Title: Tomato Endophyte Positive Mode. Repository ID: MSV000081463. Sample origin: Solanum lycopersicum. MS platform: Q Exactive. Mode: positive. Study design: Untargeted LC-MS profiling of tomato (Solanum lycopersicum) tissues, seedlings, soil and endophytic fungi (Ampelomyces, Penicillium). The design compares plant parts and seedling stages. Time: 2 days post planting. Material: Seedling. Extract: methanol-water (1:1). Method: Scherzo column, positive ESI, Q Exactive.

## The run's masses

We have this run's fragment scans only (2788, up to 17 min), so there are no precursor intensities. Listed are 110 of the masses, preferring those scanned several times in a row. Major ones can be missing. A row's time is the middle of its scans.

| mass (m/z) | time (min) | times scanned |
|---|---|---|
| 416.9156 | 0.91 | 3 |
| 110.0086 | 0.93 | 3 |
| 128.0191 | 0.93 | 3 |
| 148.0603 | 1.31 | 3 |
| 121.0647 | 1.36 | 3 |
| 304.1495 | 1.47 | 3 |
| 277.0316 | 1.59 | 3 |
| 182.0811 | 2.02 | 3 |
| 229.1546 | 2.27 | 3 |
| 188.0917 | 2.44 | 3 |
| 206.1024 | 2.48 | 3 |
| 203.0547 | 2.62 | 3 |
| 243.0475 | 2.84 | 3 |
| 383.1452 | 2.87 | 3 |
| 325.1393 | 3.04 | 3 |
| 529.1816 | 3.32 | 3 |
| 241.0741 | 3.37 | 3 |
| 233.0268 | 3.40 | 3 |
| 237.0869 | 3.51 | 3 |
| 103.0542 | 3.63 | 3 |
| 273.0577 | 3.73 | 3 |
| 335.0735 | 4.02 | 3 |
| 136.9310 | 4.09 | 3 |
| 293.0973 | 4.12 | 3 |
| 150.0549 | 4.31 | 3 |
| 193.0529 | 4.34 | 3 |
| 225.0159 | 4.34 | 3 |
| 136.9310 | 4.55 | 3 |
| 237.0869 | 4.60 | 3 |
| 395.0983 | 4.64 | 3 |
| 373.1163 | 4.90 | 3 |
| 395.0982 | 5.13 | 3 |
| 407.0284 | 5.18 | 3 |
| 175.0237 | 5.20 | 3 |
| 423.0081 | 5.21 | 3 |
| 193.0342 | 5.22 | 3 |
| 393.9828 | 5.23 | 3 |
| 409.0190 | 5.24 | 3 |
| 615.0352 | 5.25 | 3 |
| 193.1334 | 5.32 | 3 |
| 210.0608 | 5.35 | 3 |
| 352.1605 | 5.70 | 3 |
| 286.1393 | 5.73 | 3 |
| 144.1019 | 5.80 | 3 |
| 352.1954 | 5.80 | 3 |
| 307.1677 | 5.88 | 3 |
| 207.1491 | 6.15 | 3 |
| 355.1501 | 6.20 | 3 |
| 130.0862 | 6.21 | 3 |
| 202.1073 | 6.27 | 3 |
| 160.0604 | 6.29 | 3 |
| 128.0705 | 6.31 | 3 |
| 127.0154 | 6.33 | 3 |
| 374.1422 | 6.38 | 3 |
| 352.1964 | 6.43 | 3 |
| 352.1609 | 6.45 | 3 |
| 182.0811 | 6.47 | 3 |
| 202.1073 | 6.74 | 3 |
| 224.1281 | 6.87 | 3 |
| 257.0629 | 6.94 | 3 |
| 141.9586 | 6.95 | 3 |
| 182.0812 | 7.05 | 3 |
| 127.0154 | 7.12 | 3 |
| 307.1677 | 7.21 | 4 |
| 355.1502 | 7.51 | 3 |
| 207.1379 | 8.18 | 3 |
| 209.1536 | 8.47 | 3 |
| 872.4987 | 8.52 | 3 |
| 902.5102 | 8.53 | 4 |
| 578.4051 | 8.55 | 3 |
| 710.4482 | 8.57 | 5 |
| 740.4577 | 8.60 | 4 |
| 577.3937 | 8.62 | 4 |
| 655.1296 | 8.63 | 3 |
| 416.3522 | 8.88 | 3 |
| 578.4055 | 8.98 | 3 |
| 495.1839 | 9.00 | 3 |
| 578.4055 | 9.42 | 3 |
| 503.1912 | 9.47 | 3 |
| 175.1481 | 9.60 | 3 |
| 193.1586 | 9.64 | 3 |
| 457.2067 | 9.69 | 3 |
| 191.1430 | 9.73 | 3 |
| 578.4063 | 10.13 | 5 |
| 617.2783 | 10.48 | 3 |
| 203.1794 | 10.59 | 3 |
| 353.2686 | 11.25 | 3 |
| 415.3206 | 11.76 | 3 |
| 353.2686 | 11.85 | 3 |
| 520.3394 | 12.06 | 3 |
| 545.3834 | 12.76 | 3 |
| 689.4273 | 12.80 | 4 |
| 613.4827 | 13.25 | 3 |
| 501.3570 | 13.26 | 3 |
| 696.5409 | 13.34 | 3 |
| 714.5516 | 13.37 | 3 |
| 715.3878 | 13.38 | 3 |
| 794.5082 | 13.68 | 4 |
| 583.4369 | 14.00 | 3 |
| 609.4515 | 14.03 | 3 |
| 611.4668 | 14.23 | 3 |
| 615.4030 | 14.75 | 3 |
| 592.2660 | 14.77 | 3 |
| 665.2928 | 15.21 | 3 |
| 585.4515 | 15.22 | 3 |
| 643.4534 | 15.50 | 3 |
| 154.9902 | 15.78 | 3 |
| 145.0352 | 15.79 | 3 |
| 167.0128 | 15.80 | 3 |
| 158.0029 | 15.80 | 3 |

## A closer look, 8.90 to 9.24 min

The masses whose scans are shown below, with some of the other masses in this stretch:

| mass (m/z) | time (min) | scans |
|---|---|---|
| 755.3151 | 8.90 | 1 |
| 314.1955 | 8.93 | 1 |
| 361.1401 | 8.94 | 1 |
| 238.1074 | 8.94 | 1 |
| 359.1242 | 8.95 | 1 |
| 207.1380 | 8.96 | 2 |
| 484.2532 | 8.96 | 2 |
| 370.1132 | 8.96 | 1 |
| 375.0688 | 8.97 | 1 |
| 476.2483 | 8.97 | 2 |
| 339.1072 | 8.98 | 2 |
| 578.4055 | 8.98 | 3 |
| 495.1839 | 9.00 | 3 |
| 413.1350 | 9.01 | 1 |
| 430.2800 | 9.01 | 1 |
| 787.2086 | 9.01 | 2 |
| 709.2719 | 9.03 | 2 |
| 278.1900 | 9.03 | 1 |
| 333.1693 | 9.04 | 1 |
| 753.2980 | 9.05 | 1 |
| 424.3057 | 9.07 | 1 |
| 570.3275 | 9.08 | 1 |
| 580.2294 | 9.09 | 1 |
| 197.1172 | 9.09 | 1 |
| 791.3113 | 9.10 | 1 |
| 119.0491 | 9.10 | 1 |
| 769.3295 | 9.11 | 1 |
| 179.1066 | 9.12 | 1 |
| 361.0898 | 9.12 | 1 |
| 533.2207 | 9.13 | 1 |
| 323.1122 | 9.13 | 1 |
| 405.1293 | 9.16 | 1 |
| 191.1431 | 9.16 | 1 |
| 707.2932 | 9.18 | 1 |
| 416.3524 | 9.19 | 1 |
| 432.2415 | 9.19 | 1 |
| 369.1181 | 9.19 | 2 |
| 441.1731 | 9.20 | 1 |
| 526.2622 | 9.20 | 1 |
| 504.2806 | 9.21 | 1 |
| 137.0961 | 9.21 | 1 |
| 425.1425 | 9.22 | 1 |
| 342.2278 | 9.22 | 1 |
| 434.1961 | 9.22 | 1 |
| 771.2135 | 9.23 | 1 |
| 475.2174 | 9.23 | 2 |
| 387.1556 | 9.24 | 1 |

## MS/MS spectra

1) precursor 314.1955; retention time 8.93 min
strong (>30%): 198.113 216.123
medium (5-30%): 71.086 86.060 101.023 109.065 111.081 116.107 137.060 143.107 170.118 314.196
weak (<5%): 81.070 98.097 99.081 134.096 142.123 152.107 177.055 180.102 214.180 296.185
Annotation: Composition C16H28NO5+; not identified further.

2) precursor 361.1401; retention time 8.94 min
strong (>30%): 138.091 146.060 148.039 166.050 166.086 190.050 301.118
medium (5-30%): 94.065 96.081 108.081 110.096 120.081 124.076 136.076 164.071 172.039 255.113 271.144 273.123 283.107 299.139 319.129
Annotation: Fragment formulas: 190.050 C10H8NO3+, 166.086 C9H12NO2+, 148.039 C8H6NO2+, 146.060 C9H8NO+. Likely formula C18H20N2O6 ([M+H]+, ion C18H21N2O6+).

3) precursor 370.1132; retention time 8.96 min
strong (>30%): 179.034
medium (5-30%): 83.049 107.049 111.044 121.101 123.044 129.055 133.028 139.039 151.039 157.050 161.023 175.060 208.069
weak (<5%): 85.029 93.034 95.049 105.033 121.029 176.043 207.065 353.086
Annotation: Likely formula C16H16O9 ([M+NH4]+, ion C16H20NO9+).
Ranked candidates for C16H16O9 [M+NH4]+:
- Chlorogenoquinone (Not validated), O=C(C=CC1=CC(=O)C(=O)C=C1)OC1CC(O)(C(=O)O)CC(O)C1O: 0.18
- not listed: 0.82

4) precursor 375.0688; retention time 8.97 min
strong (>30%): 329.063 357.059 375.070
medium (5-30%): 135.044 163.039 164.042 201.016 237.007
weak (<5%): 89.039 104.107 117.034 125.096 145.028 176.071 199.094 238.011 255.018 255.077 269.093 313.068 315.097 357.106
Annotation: Appears at about the same time as scan 3, and together they fit one molecule, C16H16O9, as [M+NH4]+ there and [M+Na]+ here. That would make the ion C16H16NaO9+.

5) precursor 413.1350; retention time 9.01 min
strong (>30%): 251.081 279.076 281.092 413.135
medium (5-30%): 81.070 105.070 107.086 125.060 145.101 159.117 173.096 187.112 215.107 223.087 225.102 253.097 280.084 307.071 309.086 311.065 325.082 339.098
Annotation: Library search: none. Tentative formulas, best first: C21H21N2O7+, score 0.19. Neutral losses: C5H8O4 to 281.092, C6H10O5 to 251.081. Fragments with one fitting formula: 159.117 C12H15+, 145.101 C11H13+, 125.060 C7H9O2+, 107.086 C8H11+, 81.070 C6H9+.

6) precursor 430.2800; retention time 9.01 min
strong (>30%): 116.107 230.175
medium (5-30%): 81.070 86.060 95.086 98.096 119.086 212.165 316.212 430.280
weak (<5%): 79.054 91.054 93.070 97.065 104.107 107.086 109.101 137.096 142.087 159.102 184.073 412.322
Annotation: Peaks explained: 316.212 C16H30NO5+, 230.175 C12H24NO3+, 212.165 C12H22NO2+, 119.086 C9H11+, 116.107 C6H14NO+, 86.060 C4H8NO+. Composition C22H40NO7+; not identified further.

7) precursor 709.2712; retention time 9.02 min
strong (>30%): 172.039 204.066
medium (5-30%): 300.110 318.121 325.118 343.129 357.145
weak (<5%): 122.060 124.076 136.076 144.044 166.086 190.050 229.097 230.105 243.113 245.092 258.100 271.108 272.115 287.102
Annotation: Best ion formula, uncertain: C35H41N4O12+.
Ranked candidates for C35H40N4O12 [M+H]+:
- COC(=O)C1C(=O)c2c([nH]c(Cc3[nH]c(C=O)c(C)c3CCO)c2C)C1c1[nH]c(CC2NC(=O)C(C(O)CO)=C2C(=O)O)c(C)c1CCC(=O)O (in silico): 0.12
- not listed: 0.88

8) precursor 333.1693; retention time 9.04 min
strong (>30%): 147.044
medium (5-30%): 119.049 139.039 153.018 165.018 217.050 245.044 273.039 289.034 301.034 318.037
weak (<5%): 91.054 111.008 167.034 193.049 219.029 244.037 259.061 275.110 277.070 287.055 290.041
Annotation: Likely formula C19H24O5 ([M+H]+, ion C19H25O5+).

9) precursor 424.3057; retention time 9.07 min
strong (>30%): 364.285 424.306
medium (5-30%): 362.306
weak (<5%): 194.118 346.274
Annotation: Composition C24H42NO5+; not identified further.

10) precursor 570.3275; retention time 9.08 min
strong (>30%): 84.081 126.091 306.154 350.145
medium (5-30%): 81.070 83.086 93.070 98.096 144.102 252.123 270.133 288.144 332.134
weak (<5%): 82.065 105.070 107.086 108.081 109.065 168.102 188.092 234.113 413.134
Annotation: Fragments: 350.145 C14H24NO9+, 306.154 C13H24NO7+, 126.091 C7H12NO+, 84.081 C5H10N+. Likely formula C29H47NO10 ([M+H]+, ion C29H48NO10+).

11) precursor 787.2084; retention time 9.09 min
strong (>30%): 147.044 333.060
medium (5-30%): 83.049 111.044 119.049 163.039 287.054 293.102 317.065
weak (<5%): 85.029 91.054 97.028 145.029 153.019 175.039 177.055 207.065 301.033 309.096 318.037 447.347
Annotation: Fragments: 333.060 C16H13O8+, 147.044 C9H7O2+. Likely formula C37H38O19 ([M+H]+, ion C37H39O19+).

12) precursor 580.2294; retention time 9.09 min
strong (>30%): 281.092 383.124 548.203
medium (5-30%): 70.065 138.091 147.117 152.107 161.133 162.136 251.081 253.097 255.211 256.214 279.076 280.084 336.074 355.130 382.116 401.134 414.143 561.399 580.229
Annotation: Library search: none. No confident formula. Neutral losses: CH4O to 548.203. Fragments with one fitting formula: 161.133 C12H17+, 152.107 C9H14NO+, 147.117 C11H15+, 138.091 C8H12NO+, 70.065 C4H8N+.

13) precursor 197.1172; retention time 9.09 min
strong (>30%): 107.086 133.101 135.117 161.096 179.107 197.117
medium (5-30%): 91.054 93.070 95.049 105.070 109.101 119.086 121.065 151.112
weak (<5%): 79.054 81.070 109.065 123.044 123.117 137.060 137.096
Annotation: Level 2: Loliolide | C11H16O3 | [M+H]+ | CC1(C)CC(O)CC2(C)OC(=O)C=C12

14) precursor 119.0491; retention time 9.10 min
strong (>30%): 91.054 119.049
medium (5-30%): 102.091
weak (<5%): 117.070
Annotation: Composition C8H7O+; not identified further.

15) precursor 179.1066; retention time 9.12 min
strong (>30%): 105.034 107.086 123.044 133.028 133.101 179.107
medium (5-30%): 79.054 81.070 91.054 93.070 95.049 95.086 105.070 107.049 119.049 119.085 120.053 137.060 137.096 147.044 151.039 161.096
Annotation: Elutes with scan 13, and together they fit one molecule, C11H16O3, as [M+H]+ there and [M+H-H2O]+ here. The ion is then C11H15O2+.

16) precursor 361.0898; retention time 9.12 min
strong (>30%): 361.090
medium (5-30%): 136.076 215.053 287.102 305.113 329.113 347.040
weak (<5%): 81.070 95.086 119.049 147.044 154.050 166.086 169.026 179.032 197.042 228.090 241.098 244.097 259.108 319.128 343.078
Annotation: Best ion formula, uncertain: C16H18NaO8+.

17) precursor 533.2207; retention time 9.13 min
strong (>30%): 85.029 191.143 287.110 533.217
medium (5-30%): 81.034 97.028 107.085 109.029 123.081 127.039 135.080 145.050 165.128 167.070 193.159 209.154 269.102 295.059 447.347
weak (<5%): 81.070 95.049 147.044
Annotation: Best ion formula, uncertain: C22H38NaO13+. This ion alone may not settle the call.

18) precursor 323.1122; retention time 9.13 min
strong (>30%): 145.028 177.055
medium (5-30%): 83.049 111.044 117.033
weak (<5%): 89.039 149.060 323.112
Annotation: Assigned ions: 177.055 C10H9O3+, 145.028 C9H5O2+, 117.033 C8H5O+. Composition C16H19O7+; not identified further.

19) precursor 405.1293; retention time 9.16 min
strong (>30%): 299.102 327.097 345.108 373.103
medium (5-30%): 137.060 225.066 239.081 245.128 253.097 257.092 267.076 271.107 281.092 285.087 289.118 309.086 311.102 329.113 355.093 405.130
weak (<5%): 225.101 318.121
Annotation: Peaks explained: 373.103 C18H17N2O7+, 345.108 C17H17N2O6+. Likely formula C19H20N2O8 ([M+H]+, ion C19H21N2O8+).

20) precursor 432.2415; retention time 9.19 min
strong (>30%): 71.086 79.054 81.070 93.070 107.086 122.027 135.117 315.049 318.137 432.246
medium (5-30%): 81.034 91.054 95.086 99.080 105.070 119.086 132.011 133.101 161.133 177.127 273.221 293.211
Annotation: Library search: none. Tentative formulas, best first: C21H38NO6S+, score 0.74. Fragments with one fitting formula: 135.117 C10H15+, 107.086 C8H11+, 93.070 C7H9+, 81.070 C6H9+, 71.086 C5H11+.

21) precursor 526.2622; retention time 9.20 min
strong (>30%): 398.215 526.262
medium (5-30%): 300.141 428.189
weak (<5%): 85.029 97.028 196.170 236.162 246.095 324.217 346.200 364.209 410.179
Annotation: Best ion formula, uncertain: C24H41NNaO10+. This ion alone may not settle the call.

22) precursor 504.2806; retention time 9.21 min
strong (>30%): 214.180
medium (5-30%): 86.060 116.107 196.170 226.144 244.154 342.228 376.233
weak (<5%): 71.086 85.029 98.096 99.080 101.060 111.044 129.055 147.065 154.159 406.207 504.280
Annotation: Best ion formula, uncertain: C24H42NO10+.

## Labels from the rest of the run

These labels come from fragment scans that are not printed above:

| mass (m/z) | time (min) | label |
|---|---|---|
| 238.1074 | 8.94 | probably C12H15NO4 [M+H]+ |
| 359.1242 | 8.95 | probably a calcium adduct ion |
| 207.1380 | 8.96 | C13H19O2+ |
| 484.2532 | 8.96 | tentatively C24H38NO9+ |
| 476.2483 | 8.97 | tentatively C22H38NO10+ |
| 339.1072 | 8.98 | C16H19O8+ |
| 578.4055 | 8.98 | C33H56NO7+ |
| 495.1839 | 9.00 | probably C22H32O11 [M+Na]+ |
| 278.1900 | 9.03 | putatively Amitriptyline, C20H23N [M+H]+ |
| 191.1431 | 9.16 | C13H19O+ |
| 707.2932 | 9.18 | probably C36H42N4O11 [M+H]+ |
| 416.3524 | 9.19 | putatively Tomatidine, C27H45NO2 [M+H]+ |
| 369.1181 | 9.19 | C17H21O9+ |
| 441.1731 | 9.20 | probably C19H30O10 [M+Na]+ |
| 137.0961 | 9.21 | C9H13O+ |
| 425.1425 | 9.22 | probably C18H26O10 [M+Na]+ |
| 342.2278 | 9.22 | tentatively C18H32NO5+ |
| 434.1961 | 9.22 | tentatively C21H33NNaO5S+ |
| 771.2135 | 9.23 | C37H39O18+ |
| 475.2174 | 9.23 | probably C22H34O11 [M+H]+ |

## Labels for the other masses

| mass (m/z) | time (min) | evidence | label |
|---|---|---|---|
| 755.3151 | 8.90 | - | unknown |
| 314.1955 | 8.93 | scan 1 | C16H28NO5+ |
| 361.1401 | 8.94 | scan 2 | probably C18H20N2O6 [M+H]+ |
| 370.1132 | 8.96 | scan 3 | probably C16H16O9 [M+NH4]+ |
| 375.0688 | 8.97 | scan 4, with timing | probably [M+Na]+ of the molecule that gives 370.1132 (C16H16O9) |
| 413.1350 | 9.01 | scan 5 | unknown |
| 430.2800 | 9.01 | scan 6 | C22H40NO7+ |
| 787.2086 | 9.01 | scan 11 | probably C37H38O19 [M+H]+ |
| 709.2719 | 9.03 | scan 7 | tentatively C35H41N4O12+ |
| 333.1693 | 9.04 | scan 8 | probably C19H24O5 [M+H]+ |
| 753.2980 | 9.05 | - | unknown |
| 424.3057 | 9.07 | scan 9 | C24H42NO5+ |
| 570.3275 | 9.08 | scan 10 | probably C29H47NO10 [M+H]+ |
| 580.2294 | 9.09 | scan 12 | unknown |
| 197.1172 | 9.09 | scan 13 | putatively Loliolide, C11H16O3 [M+H]+ |
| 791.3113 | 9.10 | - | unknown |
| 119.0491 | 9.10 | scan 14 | C8H7O+ |
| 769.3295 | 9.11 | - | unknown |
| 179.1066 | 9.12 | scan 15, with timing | probably [M+H-H2O]+ of the molecule that gives 197.1172 (putatively Loliolide) |
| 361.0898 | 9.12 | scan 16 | tentatively C16H18NaO8+ |
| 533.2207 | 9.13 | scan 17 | tentatively C22H38NaO13+ |
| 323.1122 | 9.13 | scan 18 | C16H19O7+ |
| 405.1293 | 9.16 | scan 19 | probably C19H20N2O8 [M+H]+ |
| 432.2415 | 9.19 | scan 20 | unknown |
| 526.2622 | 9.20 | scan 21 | tentatively C24H41NNaO10+ |
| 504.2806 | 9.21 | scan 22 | tentatively C24H42NO10+ |
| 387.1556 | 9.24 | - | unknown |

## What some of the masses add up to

- At 8.96 min, 2 masses probably come from one molecule, C16H16O9: 370.1132 [M+NH4]+ and 375.0688 [M+Na]+.
- At 9.09 min, 2 masses probably come from one molecule, putatively Loliolide (C11H16O3): 197.1172 [M+H]+ and 179.1066 [M+H-H2O]+.